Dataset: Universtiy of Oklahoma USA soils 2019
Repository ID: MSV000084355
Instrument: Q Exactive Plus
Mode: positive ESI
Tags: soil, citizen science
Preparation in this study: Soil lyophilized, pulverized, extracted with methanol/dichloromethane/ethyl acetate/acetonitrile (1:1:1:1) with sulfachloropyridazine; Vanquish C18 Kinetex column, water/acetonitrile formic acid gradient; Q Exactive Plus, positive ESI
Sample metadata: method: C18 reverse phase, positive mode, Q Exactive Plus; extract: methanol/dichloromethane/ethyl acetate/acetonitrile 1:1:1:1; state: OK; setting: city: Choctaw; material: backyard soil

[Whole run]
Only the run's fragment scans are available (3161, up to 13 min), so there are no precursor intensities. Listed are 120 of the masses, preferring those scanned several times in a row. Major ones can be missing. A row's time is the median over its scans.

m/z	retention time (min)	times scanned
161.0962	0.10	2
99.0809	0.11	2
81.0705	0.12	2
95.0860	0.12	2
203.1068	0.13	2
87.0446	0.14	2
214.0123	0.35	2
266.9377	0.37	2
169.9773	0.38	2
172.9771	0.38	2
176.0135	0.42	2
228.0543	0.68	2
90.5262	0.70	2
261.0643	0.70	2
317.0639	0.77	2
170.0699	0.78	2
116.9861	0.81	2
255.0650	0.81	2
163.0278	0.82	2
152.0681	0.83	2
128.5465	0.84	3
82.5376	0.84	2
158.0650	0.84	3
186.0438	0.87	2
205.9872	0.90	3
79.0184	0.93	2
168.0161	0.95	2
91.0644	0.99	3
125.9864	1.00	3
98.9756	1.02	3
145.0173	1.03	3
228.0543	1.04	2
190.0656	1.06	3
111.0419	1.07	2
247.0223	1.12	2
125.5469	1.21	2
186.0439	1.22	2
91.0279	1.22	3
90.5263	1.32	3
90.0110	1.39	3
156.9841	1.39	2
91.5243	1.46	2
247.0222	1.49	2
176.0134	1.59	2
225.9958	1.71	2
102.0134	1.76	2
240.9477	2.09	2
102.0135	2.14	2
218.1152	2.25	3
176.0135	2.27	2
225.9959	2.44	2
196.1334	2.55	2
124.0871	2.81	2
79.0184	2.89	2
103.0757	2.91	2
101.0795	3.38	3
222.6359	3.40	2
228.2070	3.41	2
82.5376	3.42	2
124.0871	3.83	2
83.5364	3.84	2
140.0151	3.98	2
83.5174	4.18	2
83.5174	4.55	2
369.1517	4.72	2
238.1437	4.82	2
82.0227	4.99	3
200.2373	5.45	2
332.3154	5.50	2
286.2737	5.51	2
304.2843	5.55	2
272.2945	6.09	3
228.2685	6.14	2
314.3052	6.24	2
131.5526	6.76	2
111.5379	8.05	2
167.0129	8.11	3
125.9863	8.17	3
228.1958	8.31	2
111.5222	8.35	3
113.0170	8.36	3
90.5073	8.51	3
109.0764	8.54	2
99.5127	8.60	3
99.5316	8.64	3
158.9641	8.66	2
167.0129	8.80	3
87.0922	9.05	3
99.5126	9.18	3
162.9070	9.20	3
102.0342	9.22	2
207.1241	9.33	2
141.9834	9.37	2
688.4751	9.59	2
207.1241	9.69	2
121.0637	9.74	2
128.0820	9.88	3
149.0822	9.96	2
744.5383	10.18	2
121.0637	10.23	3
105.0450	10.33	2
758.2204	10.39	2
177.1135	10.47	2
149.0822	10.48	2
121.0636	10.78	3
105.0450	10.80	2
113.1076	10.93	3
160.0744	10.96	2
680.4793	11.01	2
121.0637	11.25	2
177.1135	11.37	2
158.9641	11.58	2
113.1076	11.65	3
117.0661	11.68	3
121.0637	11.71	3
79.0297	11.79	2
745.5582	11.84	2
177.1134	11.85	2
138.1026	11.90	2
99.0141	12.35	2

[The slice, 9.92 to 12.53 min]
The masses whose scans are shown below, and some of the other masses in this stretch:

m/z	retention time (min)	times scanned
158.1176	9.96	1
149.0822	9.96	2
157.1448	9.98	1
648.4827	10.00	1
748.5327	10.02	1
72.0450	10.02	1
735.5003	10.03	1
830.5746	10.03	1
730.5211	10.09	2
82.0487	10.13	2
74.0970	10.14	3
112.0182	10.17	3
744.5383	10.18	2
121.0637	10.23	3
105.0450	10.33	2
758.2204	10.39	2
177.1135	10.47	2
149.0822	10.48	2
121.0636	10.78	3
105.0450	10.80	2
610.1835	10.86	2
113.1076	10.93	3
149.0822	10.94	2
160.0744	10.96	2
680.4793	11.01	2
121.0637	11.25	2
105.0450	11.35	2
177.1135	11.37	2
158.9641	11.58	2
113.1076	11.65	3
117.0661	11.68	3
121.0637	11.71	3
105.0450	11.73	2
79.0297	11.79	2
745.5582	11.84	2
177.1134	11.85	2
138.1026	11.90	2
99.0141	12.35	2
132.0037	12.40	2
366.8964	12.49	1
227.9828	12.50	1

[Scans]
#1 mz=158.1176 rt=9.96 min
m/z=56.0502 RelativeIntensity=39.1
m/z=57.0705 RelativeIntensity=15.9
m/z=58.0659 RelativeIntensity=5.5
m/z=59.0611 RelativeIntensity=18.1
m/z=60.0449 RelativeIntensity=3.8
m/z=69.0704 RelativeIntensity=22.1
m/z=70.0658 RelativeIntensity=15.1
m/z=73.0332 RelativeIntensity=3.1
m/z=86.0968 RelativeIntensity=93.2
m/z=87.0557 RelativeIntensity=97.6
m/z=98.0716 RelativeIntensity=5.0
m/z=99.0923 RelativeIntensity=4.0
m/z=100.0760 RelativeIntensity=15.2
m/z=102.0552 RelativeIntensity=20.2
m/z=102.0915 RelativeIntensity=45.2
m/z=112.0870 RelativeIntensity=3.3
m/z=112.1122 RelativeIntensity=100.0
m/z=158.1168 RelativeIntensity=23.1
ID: Likely formula C8H15NO2 ([M+H]+, ion C8H16NO2+). (p = 0.84).
Peak formulas, by exact mass:
- 56.0502: C3H6N+
- 57.0705: C4H9+
- 58.0659: C3H8N+
- 69.0704: C5H9+ (C3H7NO2 lost)
- 70.0658: C4H8N+ (C4H8O2 lost)
- 86.0968: C5H12N+ (C3H4O2 lost)
- 100.0760: C5H10NO+ (C3H6O lost)
- 102.0552: C4H8NO2+ (C4H8 lost)
- 102.0915: C5H12NO+ (C3H4O lost)
- 112.1122: C7H14N+ (CH2O2 lost)
- 158.1168: C8H16NO2+ (precursor)
Ranked candidates for C8H15NO2 [M+H]+:
- 2-(ethenylamino)-4-methylpentanoic acid, C=CNC(CC(C)C)C(=O)O: 12%
- 2-methyl-4-(2-methylpropyl)-1,3-oxazolidin-5-one, CC(C)CC1NC(C)OC1=O: 4%
- other: 84%

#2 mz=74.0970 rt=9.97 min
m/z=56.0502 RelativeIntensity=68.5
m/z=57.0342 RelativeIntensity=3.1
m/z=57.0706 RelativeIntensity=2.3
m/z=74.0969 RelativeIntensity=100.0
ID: Tentative composition C4H12N+.

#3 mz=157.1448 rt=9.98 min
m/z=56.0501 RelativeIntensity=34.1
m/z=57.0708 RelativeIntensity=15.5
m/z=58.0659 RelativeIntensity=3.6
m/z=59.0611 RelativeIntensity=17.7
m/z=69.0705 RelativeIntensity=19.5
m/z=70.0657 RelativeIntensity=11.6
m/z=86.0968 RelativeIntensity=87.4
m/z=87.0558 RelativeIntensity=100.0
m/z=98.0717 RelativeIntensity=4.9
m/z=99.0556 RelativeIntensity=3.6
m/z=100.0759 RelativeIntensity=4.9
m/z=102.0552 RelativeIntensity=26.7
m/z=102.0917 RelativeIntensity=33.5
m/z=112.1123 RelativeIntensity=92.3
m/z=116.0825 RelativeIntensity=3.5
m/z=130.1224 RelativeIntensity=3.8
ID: Likely formula C7H16N4 ([M+H]+, ion C7H17N4+).

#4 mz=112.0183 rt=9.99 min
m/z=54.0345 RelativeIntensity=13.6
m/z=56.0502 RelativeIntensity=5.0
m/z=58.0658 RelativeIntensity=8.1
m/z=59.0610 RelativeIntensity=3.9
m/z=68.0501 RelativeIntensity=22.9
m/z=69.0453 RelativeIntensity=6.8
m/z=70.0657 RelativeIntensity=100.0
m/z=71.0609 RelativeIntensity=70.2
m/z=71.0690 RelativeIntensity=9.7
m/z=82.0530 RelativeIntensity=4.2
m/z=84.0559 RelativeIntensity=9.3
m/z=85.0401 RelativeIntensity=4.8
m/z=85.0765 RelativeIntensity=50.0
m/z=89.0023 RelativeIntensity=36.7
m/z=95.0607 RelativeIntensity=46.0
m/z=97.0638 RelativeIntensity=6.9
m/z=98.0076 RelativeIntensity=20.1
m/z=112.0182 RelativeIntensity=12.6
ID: No annotation.

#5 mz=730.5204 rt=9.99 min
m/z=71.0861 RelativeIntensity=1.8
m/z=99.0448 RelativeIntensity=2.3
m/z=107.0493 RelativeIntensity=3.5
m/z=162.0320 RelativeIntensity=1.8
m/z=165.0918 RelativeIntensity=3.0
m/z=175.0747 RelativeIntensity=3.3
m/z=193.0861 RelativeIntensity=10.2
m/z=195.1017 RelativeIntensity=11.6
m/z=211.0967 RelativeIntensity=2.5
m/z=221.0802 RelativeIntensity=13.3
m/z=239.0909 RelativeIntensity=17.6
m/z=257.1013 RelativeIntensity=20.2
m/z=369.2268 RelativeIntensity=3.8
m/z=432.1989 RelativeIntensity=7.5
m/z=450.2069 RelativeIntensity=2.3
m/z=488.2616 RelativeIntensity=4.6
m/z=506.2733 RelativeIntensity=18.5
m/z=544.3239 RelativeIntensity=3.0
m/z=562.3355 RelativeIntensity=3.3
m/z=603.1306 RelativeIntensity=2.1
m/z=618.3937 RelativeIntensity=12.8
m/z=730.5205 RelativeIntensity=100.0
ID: Fragments with one fitting formula: 99.0448 C5H7O2+, 71.0861 C5H11+.

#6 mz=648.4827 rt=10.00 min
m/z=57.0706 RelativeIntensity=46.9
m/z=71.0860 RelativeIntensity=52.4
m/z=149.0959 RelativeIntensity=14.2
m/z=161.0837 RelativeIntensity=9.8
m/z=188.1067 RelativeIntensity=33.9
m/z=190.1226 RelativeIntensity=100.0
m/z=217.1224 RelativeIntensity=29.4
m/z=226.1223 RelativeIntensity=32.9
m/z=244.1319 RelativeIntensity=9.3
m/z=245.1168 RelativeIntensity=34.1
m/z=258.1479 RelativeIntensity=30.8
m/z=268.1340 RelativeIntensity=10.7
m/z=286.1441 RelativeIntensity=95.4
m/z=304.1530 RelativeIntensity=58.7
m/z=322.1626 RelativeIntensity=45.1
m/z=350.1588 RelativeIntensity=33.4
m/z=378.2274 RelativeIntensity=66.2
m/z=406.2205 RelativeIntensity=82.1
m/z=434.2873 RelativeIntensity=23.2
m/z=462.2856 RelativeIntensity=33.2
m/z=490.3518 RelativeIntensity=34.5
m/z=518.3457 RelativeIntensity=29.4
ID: Fragments with one fitting formula: 71.0860 C5H11+, 57.0706 C4H9+.

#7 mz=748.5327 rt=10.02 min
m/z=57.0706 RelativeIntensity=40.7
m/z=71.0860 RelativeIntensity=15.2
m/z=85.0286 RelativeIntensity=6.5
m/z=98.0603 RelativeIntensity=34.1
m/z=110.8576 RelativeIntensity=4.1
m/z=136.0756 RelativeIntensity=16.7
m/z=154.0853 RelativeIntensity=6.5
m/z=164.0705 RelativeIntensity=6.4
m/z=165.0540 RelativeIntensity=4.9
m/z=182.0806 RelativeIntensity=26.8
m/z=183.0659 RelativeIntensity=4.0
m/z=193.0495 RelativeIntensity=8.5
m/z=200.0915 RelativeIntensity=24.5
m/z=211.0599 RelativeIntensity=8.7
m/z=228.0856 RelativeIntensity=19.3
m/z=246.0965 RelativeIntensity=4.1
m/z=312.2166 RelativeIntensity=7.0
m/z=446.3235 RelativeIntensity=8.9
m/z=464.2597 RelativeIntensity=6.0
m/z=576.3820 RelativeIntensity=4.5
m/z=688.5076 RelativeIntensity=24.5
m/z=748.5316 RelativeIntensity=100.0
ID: Fragments with one fitting formula: 85.0286 C4H5O2+, 71.0860 C5H11+, 57.0706 C4H9+. Ranked ion formulas (unconfirmed): C43H75NO7P+ 0.11.

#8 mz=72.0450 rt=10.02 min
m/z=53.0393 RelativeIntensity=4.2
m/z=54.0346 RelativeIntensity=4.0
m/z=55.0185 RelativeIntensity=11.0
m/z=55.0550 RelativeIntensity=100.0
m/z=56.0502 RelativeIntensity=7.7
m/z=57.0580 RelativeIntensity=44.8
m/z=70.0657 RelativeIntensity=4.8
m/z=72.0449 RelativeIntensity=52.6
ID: Composition C3H6NO+; not identified further. Possibly formed in the source.

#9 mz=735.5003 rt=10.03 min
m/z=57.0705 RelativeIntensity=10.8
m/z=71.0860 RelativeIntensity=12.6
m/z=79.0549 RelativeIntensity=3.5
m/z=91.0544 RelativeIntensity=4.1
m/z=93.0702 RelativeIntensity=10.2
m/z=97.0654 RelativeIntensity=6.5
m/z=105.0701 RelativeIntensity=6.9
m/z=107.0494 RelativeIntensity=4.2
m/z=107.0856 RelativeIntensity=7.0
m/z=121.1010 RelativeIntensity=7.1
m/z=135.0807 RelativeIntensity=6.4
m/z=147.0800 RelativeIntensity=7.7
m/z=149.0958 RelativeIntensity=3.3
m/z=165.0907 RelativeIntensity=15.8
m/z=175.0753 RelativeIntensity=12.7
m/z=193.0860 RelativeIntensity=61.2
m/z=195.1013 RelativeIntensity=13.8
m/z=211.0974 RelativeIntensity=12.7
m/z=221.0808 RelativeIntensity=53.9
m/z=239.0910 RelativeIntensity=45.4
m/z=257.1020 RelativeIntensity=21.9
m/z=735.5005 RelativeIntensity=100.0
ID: Fragments with one fitting formula: 121.1010 C9H13+, 107.0856 C8H11+, 105.0701 C8H9+, 93.0702 C7H9+, 91.0544 C7H7+, 79.0549 C6H7+, 71.0860 C5H11+, 57.0705 C4H9+.

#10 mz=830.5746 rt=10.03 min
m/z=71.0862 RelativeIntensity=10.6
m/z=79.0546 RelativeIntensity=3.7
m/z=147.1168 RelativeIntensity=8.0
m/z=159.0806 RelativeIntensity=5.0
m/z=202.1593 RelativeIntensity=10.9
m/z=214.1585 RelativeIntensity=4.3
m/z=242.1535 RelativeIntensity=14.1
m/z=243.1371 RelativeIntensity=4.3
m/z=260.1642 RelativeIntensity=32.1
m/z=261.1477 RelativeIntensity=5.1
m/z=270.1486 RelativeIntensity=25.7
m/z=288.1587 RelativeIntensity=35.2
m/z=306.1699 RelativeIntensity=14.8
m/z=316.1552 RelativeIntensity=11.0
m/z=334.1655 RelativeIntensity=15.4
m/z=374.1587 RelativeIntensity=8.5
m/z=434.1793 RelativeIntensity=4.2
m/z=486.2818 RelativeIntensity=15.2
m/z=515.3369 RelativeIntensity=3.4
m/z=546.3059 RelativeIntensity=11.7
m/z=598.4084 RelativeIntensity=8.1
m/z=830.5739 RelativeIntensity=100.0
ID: Fragments with one fitting formula: 147.1168 C11H15+, 79.0546 C6H7+, 71.0862 C5H11+.

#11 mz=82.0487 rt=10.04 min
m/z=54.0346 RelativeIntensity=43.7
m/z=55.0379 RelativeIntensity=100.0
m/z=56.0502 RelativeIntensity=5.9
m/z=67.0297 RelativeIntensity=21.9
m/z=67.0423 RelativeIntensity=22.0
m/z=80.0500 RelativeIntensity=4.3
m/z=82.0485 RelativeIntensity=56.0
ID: Neutral losses: HCN to 55.0379.

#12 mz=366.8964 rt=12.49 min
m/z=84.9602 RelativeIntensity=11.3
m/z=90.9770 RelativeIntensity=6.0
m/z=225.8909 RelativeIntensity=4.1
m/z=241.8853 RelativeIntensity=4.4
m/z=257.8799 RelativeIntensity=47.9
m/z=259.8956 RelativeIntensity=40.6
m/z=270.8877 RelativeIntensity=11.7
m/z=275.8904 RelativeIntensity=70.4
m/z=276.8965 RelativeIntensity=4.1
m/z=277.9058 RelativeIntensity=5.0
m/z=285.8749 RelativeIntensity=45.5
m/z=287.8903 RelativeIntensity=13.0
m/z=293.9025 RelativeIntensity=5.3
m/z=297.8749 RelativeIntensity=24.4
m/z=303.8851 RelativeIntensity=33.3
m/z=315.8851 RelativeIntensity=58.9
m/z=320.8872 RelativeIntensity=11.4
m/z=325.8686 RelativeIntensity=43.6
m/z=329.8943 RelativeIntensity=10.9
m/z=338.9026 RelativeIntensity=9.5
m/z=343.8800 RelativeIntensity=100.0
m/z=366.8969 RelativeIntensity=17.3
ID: Reads as inorganic or metal-containing ion. (p = 0.80)

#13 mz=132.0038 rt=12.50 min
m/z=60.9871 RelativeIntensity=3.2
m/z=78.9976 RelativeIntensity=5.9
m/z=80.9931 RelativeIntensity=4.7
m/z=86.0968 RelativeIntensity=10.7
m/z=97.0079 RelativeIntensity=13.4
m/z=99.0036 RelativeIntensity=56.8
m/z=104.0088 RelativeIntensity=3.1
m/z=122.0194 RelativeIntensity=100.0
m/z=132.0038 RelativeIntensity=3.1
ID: Likely magnesium adduct ion: MgC4H5O2Na+. (p = 0.94)

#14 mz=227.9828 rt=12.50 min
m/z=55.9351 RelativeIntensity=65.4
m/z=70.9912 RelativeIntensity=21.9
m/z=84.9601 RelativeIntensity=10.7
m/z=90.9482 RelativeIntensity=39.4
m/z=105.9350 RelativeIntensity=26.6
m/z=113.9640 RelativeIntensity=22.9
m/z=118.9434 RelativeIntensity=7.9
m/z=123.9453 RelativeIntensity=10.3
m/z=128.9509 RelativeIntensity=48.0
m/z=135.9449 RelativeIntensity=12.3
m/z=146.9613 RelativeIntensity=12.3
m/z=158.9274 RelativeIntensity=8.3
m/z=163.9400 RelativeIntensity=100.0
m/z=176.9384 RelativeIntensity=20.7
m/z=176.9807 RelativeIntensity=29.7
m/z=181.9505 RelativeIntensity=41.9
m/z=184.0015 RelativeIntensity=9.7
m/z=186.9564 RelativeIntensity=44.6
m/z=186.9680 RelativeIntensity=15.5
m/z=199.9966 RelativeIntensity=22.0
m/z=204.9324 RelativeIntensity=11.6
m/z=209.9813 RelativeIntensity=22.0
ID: Reads as inorganic or metal-containing ion. (p = 0.80)

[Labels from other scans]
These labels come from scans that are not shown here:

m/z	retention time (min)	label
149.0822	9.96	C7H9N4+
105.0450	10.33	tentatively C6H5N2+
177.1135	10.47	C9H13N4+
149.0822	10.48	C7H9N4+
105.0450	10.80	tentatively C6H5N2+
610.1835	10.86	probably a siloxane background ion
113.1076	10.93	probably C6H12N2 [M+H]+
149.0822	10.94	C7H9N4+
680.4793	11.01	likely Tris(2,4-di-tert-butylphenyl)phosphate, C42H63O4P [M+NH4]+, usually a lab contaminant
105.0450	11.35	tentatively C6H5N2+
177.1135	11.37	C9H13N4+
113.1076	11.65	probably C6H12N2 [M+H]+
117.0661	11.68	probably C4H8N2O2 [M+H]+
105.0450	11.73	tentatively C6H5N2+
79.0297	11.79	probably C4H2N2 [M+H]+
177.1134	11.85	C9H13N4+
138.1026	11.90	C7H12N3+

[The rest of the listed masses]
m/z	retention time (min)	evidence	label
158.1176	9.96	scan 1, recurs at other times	probably C8H15NO2 [M+H]+ (perhaps background, or a peak's tail)
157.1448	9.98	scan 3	probably C7H16N4 [M+H]+
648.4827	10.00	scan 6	unknown
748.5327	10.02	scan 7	unknown
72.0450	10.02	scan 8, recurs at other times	probably C3H6NO+ (perhaps background, or a peak's tail)
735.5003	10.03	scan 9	unknown
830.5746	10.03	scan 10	unknown
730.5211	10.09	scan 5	unknown
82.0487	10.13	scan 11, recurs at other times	unknown (perhaps background, or a peak's tail)
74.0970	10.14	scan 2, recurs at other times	tentatively C4H12N+ (perhaps background, or a peak's tail)
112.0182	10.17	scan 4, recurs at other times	unknown (perhaps background, or a peak's tail)
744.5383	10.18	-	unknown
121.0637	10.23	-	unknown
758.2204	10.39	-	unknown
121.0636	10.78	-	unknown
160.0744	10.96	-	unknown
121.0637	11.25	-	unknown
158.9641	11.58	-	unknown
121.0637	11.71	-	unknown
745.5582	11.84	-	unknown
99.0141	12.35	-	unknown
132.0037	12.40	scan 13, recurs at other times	probably a magnesium adduct ion (perhaps background, or a peak's tail)
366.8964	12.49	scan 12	probably an inorganic or metal-containing ion
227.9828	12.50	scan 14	probably an inorganic or metal-containing ion